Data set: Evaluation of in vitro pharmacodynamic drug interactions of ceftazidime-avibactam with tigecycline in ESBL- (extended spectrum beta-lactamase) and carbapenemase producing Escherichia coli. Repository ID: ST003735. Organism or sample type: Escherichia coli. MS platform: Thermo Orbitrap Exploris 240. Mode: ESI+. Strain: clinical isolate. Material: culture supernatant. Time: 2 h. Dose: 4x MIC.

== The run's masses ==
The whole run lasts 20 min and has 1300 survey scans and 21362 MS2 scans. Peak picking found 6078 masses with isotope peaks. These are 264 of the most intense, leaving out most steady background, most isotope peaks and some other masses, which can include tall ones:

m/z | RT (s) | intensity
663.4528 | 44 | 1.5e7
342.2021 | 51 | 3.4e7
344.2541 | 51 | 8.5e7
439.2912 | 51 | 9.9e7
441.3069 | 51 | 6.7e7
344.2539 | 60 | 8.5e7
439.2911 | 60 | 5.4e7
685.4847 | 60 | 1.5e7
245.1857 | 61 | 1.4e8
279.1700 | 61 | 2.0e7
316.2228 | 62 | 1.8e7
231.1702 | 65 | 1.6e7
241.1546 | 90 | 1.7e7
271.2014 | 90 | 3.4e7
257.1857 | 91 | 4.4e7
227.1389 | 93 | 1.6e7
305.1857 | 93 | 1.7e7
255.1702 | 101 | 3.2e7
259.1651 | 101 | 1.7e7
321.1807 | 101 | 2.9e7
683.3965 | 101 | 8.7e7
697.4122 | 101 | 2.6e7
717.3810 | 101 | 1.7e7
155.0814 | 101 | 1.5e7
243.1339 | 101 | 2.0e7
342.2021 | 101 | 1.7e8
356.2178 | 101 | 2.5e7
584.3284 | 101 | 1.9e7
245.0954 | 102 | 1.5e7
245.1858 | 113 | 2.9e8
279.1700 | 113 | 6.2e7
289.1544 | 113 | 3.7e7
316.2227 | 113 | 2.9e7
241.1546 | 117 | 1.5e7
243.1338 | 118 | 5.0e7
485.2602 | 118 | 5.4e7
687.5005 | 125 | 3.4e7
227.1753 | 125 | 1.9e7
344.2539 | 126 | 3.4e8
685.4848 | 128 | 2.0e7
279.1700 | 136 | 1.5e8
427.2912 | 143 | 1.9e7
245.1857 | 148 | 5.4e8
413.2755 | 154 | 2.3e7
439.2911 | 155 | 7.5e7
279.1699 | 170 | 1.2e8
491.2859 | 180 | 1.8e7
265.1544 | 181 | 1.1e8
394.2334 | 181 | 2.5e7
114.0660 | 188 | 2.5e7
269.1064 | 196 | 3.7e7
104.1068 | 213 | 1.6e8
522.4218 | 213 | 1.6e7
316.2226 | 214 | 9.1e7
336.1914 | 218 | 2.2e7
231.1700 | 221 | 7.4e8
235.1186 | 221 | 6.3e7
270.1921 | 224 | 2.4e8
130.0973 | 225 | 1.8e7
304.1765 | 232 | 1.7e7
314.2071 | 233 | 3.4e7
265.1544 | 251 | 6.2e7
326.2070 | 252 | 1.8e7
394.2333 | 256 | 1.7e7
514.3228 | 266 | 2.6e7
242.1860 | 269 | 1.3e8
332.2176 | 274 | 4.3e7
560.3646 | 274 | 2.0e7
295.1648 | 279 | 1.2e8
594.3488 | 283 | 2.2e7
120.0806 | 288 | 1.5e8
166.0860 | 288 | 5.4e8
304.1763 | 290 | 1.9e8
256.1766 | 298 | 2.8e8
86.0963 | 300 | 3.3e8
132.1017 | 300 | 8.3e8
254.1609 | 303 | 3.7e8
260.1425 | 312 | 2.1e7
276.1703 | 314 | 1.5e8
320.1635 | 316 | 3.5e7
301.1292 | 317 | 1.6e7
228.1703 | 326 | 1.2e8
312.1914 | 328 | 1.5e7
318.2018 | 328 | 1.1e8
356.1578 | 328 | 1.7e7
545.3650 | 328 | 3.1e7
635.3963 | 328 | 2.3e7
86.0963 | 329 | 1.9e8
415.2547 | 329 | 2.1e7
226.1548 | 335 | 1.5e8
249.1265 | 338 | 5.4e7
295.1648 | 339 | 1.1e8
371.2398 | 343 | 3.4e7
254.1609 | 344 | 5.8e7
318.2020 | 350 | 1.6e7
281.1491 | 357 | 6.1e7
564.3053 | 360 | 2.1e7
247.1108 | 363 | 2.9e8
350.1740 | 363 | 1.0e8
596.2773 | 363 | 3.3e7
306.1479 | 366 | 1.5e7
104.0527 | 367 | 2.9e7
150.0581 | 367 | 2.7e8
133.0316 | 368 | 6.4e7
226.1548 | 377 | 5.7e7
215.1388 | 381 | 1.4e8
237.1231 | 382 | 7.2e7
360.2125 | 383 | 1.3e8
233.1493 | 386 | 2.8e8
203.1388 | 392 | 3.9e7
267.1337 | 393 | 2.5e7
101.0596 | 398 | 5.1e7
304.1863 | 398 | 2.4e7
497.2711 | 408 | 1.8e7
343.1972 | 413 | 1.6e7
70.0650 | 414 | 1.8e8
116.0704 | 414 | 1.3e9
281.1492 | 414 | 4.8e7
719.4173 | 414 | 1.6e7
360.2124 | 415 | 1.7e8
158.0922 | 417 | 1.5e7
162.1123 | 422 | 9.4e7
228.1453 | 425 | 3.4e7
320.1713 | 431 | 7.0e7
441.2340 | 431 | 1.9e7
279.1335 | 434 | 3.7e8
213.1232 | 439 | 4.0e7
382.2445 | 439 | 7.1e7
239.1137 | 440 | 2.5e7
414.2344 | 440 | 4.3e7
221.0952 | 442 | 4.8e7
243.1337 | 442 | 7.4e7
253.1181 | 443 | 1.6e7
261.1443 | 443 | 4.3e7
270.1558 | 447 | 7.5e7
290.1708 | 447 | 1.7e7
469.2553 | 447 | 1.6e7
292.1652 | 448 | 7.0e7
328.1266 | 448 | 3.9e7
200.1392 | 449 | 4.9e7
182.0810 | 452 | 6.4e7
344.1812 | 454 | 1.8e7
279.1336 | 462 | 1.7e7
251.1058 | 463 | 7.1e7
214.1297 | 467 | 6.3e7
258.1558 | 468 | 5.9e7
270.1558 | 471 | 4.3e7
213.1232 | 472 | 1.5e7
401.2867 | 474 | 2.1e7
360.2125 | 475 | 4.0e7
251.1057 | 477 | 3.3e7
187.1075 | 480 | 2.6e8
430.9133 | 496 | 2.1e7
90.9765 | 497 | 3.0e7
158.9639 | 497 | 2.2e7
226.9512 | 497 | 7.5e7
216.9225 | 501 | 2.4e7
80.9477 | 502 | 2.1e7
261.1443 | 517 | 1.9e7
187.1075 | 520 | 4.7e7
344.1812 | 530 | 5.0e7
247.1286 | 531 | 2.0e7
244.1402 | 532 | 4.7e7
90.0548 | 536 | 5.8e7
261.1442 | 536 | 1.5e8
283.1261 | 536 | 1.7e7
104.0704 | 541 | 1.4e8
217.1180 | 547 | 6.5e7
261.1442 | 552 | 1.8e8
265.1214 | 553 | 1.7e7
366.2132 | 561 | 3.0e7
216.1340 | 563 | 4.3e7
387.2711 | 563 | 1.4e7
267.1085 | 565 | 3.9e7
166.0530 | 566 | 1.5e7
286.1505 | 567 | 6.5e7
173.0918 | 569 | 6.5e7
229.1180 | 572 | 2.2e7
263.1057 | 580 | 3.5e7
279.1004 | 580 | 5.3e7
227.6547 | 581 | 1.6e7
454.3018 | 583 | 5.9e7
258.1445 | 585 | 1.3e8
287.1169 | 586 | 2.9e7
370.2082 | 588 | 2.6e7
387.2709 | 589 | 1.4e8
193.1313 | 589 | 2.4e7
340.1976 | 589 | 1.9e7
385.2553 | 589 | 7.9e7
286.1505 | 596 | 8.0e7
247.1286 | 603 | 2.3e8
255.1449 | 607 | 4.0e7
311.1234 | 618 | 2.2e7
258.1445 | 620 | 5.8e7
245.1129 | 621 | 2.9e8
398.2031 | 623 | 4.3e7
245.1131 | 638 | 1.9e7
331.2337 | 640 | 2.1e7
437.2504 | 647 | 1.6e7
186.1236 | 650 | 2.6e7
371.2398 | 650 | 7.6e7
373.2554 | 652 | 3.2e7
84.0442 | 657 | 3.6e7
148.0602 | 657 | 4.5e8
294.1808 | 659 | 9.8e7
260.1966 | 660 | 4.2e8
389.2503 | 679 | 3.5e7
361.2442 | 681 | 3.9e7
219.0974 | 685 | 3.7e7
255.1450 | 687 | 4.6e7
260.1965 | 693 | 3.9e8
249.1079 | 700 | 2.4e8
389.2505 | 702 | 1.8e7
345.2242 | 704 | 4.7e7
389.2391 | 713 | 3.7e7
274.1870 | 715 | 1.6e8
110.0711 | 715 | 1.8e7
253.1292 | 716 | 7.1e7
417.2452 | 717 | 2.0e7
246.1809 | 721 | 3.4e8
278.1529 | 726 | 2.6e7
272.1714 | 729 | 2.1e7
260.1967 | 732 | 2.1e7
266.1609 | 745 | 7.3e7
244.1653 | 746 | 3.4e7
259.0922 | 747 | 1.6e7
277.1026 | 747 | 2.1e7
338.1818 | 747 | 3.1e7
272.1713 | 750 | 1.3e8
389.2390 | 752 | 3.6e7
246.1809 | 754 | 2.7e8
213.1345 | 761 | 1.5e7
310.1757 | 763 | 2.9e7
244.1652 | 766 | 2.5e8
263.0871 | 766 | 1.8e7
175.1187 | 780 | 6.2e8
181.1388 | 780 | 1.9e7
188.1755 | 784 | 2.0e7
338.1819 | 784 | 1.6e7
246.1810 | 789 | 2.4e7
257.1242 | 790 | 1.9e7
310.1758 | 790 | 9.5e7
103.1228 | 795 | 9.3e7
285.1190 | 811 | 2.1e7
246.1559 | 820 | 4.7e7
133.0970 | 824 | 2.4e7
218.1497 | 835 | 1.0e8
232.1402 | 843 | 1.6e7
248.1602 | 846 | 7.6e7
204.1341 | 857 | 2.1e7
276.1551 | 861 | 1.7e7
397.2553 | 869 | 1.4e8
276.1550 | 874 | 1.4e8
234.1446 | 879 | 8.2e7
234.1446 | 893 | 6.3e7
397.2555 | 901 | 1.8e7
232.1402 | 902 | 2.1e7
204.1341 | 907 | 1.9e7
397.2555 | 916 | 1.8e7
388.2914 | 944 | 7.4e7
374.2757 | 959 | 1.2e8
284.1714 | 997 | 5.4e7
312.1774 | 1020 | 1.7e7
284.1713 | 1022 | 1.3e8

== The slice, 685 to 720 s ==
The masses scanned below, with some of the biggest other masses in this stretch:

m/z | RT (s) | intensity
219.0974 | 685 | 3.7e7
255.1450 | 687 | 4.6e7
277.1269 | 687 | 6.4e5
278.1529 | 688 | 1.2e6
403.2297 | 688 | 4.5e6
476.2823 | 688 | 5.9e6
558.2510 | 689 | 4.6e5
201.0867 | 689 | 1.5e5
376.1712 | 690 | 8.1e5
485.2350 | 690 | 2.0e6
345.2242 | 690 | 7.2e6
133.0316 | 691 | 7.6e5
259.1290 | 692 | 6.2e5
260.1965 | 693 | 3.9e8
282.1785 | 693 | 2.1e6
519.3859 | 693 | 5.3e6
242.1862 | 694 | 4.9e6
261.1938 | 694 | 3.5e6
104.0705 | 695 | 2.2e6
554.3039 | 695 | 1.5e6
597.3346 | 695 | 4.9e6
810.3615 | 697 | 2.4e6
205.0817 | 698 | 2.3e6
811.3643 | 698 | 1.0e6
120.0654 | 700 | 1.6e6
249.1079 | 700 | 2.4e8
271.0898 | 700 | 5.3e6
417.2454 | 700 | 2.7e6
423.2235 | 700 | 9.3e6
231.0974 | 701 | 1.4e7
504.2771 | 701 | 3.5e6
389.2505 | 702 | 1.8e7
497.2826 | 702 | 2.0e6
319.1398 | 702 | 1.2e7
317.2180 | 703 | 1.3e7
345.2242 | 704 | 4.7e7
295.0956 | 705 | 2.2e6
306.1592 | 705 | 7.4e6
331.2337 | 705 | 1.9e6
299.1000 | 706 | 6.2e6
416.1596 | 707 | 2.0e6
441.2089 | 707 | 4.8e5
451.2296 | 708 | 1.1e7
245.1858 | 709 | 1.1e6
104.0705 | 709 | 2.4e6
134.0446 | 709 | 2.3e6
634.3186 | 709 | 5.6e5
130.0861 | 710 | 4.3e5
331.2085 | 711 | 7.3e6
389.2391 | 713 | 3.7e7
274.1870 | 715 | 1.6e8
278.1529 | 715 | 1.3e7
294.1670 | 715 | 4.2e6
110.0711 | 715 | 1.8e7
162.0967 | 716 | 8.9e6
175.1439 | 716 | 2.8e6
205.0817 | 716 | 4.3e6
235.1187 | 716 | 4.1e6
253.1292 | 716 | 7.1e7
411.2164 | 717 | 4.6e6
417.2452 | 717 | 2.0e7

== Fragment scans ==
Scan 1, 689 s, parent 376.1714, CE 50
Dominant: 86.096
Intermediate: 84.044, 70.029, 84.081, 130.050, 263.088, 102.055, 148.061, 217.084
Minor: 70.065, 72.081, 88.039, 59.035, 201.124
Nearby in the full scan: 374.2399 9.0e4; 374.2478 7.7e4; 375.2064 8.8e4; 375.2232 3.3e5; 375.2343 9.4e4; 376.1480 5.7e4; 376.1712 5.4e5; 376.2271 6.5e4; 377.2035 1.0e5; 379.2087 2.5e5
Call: Likely formula C15H25N3O8 ([M+H]+, ion C15H26N3O8+).
Chance of each structure for C15H25N3O8 [M+H]+:
- Leu-Asp-Glu, CC(C)CC(N)C(=O)NC(CC(=O)O)C(=O)NC(CCC(=O)O)C(=O)O (0.13)
- Ile-Asp-Glu, CCC(C)C(N)C(=O)NC(CC(=O)O)C(=O)NC(CCC(=O)O)C(=O)O (0.08)
- not listed (0.79)
Peak formulas, by exact mass:
- 70.029: C3H4NO+
- 70.065: C4H8N+
- 72.081: C4H10N+
- 84.044: C4H6NO+
- 84.081: C5H10N+
- 86.096: C5H12N+
- 88.039: C3H6NO2+
- 102.055: C4H8NO2+
- 130.050: C5H8NO3+
- 148.061: C5H10NO4+
- 201.124: C9H17N2O3+
- 263.088: C9H15N2O7+

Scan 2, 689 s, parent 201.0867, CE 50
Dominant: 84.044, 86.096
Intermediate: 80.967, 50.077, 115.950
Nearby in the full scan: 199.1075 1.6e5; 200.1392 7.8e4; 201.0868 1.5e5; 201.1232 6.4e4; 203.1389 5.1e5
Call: Ion formula probably C8H13N2O4+.
Peak formulas, by exact mass:
- 84.044: C4H6NO+
- 86.096: C5H12N+

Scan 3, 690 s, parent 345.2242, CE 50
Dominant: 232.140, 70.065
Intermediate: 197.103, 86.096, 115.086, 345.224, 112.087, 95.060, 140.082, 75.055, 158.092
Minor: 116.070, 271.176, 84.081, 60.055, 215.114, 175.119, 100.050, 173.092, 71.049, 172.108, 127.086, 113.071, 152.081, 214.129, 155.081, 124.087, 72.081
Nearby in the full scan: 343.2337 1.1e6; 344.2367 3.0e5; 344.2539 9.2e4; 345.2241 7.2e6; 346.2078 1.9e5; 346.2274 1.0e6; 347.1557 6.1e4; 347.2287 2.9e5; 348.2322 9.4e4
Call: [M+H]+ of C14H28N6O4; a weak lead is Gly-Arg-Ile, CCC(C)C(NC(=O)C(CCCN=C(N)N)NC(=O)CN)C(=O)O or something close to it.
Peak formulas, by exact mass:
- 70.065: C4H8N+
- 71.049: C4H7O+
- 75.055: C2H7N2O+
- 84.081: C5H10N+
- 86.096: C5H12N+
- 95.060: C5H7N2+
- 100.050: C3H6N3O+
- 112.087: C5H10N3+
- 113.071: C5H9N2O+
- 115.086: C5H11N2O+
- 116.070: C5H10NO2+
- 124.087: C6H10N3+
- 127.086: C6H11N2O+
- 140.082: C6H10N3O+
- 152.081: C7H10N3O+
- 155.081: C7H11N2O2+
- 158.092: C6H12N3O2+
- 172.108: C7H14N3O2+
- 173.092: C7H13N2O3+
- 175.119: C6H15N4O2+
- 197.103: C8H13N4O2+
- 214.129: C8H16N5O2+
- 215.114: C8H15N4O3+
- 232.140: C8H18N5O3+
- 271.176: C12H23N4O3+ (loss of C2H6N2O)
- 345.224: C14H29N6O4+ precursor

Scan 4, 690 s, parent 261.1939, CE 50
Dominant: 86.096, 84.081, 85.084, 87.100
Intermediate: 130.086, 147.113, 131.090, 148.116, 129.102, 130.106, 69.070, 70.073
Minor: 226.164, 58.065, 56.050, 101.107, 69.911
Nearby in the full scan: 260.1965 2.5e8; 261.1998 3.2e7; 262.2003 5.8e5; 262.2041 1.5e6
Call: Fragments with one fitting formula: 147.113 C6H15N2O2+, 130.086 C6H12NO2+, 129.102 C6H13N2O+, 86.096 C5H12N+, 84.081 C5H10N+, 69.070 C5H9+. Possible markers: 86.096 (leucine or isoleucine immonium), 84.081 (lysine or pipecolate immonium). Formula: undetermined. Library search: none. The spectrum may be mixed.

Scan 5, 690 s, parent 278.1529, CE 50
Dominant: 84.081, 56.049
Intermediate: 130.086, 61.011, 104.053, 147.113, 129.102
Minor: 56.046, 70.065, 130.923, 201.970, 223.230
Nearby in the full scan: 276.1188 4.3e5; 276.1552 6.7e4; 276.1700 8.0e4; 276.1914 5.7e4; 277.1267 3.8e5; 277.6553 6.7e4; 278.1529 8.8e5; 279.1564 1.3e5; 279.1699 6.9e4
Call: [M+H]+ of C11H23N3O3S; a weak lead is methionyllysine, CSCCC(N)C(=O)NC(CCCCN)C(=O)O or something close to it.
Peak formulas, by exact mass:
- 56.049: C3H6N+
- 61.011: C2H5S+
- 70.065: C4H8N+
- 84.081: C5H10N+
- 104.053: C4H10NS+
- 129.102: C6H13N2O+
- 130.086: C6H12NO2+
- 147.113: C6H15N2O2+

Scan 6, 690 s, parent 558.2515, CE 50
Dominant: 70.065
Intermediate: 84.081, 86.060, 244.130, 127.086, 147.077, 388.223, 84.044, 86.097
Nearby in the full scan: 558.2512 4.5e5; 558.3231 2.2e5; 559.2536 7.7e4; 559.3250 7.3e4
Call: Ion formula probably C22H36N7O10+.
Peak formulas, by exact mass:
- 70.065: C4H8N+
- 84.044: C4H6NO+
- 84.081: C5H10N+
- 86.060: C4H8NO+
- 86.097: C5H12N+
- 127.086: C6H11N2O+
- 147.077: C5H11N2O3+

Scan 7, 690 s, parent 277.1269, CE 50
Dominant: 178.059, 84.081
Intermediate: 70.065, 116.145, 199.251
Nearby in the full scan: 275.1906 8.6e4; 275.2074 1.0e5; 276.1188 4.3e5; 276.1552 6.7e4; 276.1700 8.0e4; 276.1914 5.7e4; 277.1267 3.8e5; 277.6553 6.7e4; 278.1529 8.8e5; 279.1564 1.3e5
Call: Ion formula probably C11H18N4NaO3+.
Chance of each structure for C11H18N4O3 [M+Na]+:
- Pimonidazole, O=[N+]([O-])c1nccn1CC(O)CN1CCCCC1 (0.14)
- not listed (0.86)
Peak formulas, by exact mass:
- 70.065: C4H8N+
- 84.081: C5H10N+
- 178.059: C6H9N3NaO2+ (loss of C5H9NO)

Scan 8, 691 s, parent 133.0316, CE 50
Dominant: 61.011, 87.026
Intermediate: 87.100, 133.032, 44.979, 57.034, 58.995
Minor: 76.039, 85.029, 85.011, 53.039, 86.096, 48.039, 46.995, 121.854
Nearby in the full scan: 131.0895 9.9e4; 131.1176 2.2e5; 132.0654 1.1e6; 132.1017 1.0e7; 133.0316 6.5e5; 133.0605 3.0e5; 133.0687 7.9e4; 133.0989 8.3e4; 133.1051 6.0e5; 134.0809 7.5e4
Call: Likely formula C5H8O2S ([M+H]+, ion C5H9O2S+). The spectrum may be mixed.
Chance of each structure for C5H8O2S [M+H]+:
- 3-methylsulfanyloxolan-2-one, CSC1CCOC1=O (0.19)
- not listed (0.81)
Peak formulas, by exact mass:
- 44.979: CHS+ (loss of C4H8O2)
- 46.995: CH3S+ (loss of C4H6O2)
- 53.039: C4H5+ (loss of CH4O2S)
- 57.034: C3H5O+ (loss of C2H4OS)
- 58.995: C2H3S+ (loss of C3H6O2)
- 61.011: C2H5S+ (loss of C3H4O2)
- 85.011: C4H5S+ (loss of CH4O2)
- 85.029: C4H5O2+ (loss of CH4S)
- 87.026: C4H7S+ (loss of CH2O2)
- 133.032: C5H9O2S+ precursor

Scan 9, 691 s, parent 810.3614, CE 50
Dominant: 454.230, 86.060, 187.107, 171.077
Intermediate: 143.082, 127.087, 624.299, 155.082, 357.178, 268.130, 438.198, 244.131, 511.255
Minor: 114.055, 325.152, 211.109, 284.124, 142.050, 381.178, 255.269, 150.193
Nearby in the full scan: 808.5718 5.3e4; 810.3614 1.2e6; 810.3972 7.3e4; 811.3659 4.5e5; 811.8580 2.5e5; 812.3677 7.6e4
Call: Likely formula C34H51N9O14 ([M+H]+, ion C34H52N9O14+).
Chance of each structure for C34H51N9O14 [M+H]+:
- CC(NC(=O)C1CCCN1C(=O)CNC(=O)C1CC(O)CN1C(=O)C1CCCN1C(=O)CNC(=O)C1CC(O)CN1C(=O)C(CCC(=O)O)NC(=O)CN)C(=O)O (in silico) (0.14)
- not listed (0.86)
Peak formulas, by exact mass:
- 86.060: C4H8NO+
- 114.055: C5H8NO2+
- 127.087: C6H11N2O+
- 142.050: C6H8NO3+
- 143.082: C6H11N2O2+
- 155.082: C7H11N2O2+
- 171.077: C7H11N2O3+
- 187.107: C8H15N2O3+
- 244.131: C13H16N4O+•
- 255.269: C17H35O+
- 325.152: C15H17N8O+
- 357.178: C16H21N8O2+
- 381.178: C18H21N8O2+
- 624.299: C27H42N7O10+

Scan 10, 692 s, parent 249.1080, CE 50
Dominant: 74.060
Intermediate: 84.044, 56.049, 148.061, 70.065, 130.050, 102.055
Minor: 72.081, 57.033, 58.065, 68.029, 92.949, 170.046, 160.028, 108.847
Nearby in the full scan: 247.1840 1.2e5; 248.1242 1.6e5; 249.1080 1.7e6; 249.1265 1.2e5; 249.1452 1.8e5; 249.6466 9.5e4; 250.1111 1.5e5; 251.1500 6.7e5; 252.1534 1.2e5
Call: [M+H]+ of C9H16N2O6; a weak lead is Thr-Glu, CC(O)C(N)C(=O)NC(CCC(=O)O)C(=O)O or something close to it.
Chance of each structure for C9H16N2O6 [M+H]+:
- Thr-Glu, CC(O)C(N)C(=O)NC(CCC(=O)O)C(=O)O (0.42)
- not listed (0.58)
Peak formulas, by exact mass:
- 56.049: C3H6N+
- 57.033: C3H5O+
- 58.065: C3H8N+
- 70.065: C4H8N+
- 72.081: C4H10N+
- 74.060: C3H8NO+
- 84.044: C4H6NO+
- 102.055: C4H8NO2+
- 130.050: C5H8NO3+
- 148.061: C5H10NO4+

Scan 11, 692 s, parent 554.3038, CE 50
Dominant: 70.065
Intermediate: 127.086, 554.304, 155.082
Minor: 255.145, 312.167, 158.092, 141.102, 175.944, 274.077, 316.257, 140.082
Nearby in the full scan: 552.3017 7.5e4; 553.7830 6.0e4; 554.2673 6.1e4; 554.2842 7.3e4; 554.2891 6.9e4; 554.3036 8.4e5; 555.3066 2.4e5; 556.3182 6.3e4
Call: Likely formula C23H39N9O7 ([M+H]+, ion C23H40N9O7+). Class: Polypeptides.
Chance of each structure for C23H39N9O7 [M+H]+:
- CC(NC(=O)C1CCCN1C(=O)CN)C(=O)NCC(=O)N1CCCC1C(=O)NC(CCCN=C(N)N)C(=O)O (0.33)
- not listed (0.67)
Peak formulas, by exact mass:
- 70.065: C4H8N+
- 127.086: C6H11N2O+
- 155.082: C7H11N2O2+
- 158.092: C6H12N3O2+
- 255.145: C11H19N4O3+
- 312.167: C13H22N5O4+
- 554.304: C23H40N9O7+ precursor

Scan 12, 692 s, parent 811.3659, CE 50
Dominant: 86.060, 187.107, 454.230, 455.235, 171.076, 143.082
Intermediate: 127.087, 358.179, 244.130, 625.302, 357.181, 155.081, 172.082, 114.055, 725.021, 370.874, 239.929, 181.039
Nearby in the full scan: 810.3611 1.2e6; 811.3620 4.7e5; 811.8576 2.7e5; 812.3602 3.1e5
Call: Likely formula C34H51N9O14 ([M+H]+, ion C34H52N9O14+). The selected precursor is its M+1 isotope peak.

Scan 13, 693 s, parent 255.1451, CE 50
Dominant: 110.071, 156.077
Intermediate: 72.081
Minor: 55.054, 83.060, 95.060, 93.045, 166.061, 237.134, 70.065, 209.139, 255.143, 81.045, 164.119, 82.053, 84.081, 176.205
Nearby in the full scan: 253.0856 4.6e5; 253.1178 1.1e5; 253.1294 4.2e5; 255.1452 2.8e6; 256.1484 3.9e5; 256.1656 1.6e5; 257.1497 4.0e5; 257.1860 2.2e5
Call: Likely valylhistidine, CC(C)C(N)C(=O)NC(Cc1cnc[nH]1)C(=O)O or a close isomer (C11H18N4O3, [M+H]+).
Peak formulas, by exact mass:
- 55.054: C4H7+
- 72.081: C4H10N+
- 83.060: C4H7N2+
- 95.060: C5H7N2+
- 110.071: C5H8N3+
- 156.077: C6H10N3O2+ (loss of C5H9NO)
- 255.143: C11H19N4O3+ precursor

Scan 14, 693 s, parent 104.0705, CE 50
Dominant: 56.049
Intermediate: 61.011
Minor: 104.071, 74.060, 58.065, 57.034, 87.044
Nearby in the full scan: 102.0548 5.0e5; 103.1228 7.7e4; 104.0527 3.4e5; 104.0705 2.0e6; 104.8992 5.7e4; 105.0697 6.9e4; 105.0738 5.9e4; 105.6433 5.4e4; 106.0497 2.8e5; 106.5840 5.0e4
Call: Likely formula C4H9NO2 ([M+H]+, ion C4H10NO2+).
Chance of each structure for C4H9NO2 [M+H]+:
- (3-aminooxetan-3-yl)methanol, NC1(CO)COC1 (0.11)
- not listed (0.89)
Peak formulas, by exact mass:
- 56.049: C3H6N+ (loss of CH4O2)
- 57.034: C3H5O+ (loss of CH5NO)
- 58.065: C3H8N+ (loss of CH2O2)
- 74.060: C3H8NO+ (loss of CH2O)
- 87.044: C4H7O2+ (loss of NH3)
- 104.071: C4H10NO2+ precursor

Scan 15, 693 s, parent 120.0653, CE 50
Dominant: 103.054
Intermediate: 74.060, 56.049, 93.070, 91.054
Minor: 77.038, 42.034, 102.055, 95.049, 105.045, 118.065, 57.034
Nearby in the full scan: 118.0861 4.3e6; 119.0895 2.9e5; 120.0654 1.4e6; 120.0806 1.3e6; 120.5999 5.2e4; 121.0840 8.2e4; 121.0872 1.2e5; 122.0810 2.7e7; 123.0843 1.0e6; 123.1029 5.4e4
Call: Likely formula C4H9NO3 ([M+H]+, ion C4H10NO3+).

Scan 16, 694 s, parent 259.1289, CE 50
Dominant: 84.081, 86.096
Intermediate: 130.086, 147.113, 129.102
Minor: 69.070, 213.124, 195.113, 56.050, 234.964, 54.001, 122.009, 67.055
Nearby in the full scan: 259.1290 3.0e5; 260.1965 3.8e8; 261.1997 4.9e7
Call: Likely formula C11H18N2O5 ([M+H]+, ion C11H19N2O5+).
Peak formulas, by exact mass:
- 69.070: C5H9+
- 84.081: C5H10N+
- 86.096: C5H12N+
- 129.102: C6H13N2O+
- 130.086: C6H12NO2+
- 147.113: C6H15N2O2+
- 213.124: C10H17N2O3+ (loss of CH2O2)

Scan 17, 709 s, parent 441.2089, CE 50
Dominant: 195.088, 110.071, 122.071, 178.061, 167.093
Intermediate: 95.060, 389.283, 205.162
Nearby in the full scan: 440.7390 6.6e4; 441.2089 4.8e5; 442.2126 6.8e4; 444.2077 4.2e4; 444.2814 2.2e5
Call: Likely formula C18H28N6O7 ([M+H]+, ion C18H29N6O7+).
Peak formulas, by exact mass:
- 95.060: C5H7N2+
- 110.071: C5H8N3+
- 122.071: C6H8N3+
- 167.093: C7H11N4O+
- 178.061: C8H8N3O2+
- 195.088: C8H11N4O2+

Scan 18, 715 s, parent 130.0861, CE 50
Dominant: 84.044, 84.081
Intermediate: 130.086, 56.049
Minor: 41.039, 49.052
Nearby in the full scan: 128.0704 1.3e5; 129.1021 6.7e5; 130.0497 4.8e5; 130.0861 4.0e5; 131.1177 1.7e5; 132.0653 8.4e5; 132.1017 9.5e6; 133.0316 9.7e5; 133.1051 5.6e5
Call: Tentatively Pipecolic acid, O=C(O)C1CCCCN1 (C6H11NO2, [M+H]+). Class: Carboxylic acids and derivatives. The spectrum may be mixed.
Chance of each structure for C6H11NO2 [M+H]+:
- Pipecolic acid, O=C(O)C1CCCCN1 (0.70)
- not listed (0.30)
Peak formulas, by exact mass:
- 56.049: C3H6N+ (loss of C3H6O2)
- 84.044: C4H6NO+ (loss of C2H6O)
- 84.081: C5H10N+ (loss of CH2O2)
- 130.086: C6H12NO2+ precursor

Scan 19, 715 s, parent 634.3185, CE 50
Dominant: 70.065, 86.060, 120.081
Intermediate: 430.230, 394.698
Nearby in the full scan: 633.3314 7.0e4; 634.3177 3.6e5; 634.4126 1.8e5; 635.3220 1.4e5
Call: Ion formula probably C29H44N7O9+.
Peak formulas, by exact mass:
- 70.065: C4H8N+
- 86.060: C4H8NO+
- 120.081: C8H10N+

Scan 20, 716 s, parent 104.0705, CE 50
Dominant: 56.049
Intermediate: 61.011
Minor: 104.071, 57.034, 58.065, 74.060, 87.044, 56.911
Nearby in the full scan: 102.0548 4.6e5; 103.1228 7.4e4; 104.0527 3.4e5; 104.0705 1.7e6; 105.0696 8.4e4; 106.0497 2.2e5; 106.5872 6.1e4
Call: Likely formula C4H9NO2 ([M+H]+, ion C4H10NO2+).
Chance of each structure for C4H9NO2 [M+H]+:
- (3-aminooxetan-3-yl)methanol, NC1(CO)COC1 (0.11)
- not listed (0.89)
Peak formulas, by exact mass:
- 56.049: C3H6N+ (loss of CH4O2)
- 57.034: C3H5O+ (loss of CH5NO)
- 58.065: C3H8N+ (loss of CH2O2)
- 74.060: C3H8NO+ (loss of CH2O)
- 87.044: C4H7O2+ (loss of NH3)
- 104.071: C4H10NO2+ precursor

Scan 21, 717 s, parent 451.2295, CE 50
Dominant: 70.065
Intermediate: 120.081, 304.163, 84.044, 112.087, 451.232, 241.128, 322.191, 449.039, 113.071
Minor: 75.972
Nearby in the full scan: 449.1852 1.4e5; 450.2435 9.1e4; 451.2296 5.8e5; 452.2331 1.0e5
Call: [M+H]+ of C20H30N6O6; a weak lead is Arg-Phe-Glu, NC(N)=NCCCC(N)C(=O)NC(Cc1ccccc1)C(=O)NC(CCC(=O)O)C(=O)O or something close to it.
Peak formulas, by exact mass:
- 70.065: C4H8N+
- 84.044: C4H6NO+
- 112.087: C5H10N3+
- 113.071: C5H9N2O+
- 120.081: C8H10N+
- 322.191: C18H22N6+•
- 451.232: C20H31N6O6+ precursor

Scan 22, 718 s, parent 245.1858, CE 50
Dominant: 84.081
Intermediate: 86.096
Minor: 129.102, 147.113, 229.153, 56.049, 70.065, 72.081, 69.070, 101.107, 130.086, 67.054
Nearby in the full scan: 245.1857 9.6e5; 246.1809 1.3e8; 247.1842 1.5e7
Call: Fragments with one fitting formula: 86.096 C5H12N+, 84.081 C5H10N+. Possible markers: 86.096 (leucine or isoleucine immonium), 84.081 (lysine or pipecolate immonium). Formula: undetermined. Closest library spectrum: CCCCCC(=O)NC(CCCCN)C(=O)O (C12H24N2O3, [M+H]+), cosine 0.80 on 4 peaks; too weak to name it.

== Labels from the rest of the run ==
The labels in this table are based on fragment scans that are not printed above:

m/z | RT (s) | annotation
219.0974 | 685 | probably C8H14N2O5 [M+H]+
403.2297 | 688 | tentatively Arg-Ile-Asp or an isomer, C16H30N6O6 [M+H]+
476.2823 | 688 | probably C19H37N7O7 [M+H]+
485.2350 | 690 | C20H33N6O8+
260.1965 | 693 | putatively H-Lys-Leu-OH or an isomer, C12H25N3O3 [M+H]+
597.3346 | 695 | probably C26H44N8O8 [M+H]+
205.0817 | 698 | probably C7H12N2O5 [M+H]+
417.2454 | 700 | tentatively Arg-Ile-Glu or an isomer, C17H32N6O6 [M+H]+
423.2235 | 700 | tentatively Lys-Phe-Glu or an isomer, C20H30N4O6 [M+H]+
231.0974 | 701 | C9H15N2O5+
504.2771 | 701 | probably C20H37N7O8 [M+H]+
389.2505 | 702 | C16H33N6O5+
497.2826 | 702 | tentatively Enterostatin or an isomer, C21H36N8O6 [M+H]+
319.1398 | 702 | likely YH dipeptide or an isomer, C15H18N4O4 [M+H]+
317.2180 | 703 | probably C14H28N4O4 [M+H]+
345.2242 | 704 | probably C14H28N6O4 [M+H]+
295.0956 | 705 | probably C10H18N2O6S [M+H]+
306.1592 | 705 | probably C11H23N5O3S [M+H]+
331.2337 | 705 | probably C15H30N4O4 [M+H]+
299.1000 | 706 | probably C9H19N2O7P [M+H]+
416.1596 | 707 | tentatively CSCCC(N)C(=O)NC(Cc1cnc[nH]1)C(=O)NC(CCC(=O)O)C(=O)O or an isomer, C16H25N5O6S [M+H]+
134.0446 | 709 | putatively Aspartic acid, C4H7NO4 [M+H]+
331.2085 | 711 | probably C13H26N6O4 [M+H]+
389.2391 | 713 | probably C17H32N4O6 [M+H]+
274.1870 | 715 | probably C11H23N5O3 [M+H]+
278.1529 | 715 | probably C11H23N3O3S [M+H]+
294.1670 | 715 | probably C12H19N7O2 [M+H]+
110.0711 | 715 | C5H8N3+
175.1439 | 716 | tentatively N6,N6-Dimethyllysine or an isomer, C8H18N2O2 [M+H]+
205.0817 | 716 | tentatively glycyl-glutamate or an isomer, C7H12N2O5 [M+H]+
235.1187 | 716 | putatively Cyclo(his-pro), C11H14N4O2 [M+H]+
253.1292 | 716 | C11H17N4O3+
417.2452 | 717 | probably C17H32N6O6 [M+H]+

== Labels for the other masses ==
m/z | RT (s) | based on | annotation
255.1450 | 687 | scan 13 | likely valylhistidine or an isomer, C11H18N4O3 [M+H]+
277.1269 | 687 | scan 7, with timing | probably [M+Na]+ of the molecule that gives 255.1450 (likely valylhistidine or an isomer)
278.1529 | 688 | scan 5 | tentatively methionyllysine or an isomer, C11H23N3O3S [M+H]+
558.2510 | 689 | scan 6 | tentatively C22H36N7O10+
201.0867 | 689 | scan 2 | tentatively C8H13N2O4+
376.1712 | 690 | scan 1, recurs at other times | probably C15H25N3O8 [M+H]+ (perhaps background, or a peak's tail)
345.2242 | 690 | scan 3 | tentatively Gly-Arg-Ile or an isomer, C14H28N6O4 [M+H]+
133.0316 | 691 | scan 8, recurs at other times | probably C5H8O2S [M+H]+ (the spectrum may be mixed) (perhaps background, or a peak's tail)
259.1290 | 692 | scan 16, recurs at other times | probably C11H18N2O5 [M+H]+ (perhaps background, or a peak's tail)
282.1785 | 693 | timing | probably [M+Na]+ of the molecule that gives 260.1965 (putatively H-Lys-Leu-OH or an isomer)
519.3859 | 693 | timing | probably [2M+H]+ of the molecule that gives 260.1965 (putatively H-Lys-Leu-OH or an isomer)
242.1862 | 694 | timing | probably [M+H-H2O]+ of the molecule that gives 260.1965 (putatively H-Lys-Leu-OH or an isomer)
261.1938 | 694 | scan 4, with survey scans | probably an isotope peak of 260.1965
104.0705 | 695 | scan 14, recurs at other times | probably C4H9NO2 [M+H]+ (perhaps background, or a peak's tail)
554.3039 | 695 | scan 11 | probably C23H39N9O7 [M+H]+
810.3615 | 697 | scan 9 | probably C34H51N9O14 [M+H]+
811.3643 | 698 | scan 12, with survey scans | probably an isotope peak of 810.3615
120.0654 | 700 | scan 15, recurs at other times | probably C4H9NO3 [M+H]+ (perhaps background, or a peak's tail)
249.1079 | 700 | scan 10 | tentatively Thr-Glu or an isomer, C9H16N2O6 [M+H]+
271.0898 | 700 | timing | probably [M+Na]+ of the molecule that gives 249.1079 (tentatively Thr-Glu or an isomer)
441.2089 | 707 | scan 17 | probably C18H28N6O7 [M+H]+
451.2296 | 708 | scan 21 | tentatively Arg-Phe-Glu or an isomer, C20H30N6O6 [M+H]+
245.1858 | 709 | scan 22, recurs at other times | unknown (perhaps background, or a peak's tail)
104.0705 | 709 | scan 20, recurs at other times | probably C4H9NO2 [M+H]+ (perhaps background, or a peak's tail)
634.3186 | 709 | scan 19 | tentatively C29H44N7O9+
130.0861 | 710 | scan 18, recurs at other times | tentatively Pipecolic acid, C6H11NO2 [M+H]+ (the spectrum may be mixed) (perhaps background, or a peak's tail)
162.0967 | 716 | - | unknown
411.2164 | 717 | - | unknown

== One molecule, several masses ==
- At 687 s, 2 masses probably come from one molecule, likely valylhistidine or an isomer (C11H18N4O3): 255.1450 [M+H]+ and 277.1269 [M+Na]+.
- At 693 s, 4 masses probably come from one molecule, putatively H-Lys-Leu-OH or an isomer (C12H25N3O3): 260.1965 [M+H]+, 282.1785 [M+Na]+, 242.1862 [M+H-H2O]+ and 519.3859 [2M+H]+.
- At 700 s, 2 masses probably come from one molecule, tentatively Thr-Glu or an isomer (C9H16N2O6): 249.1079 [M+H]+ and 271.0898 [M+Na]+.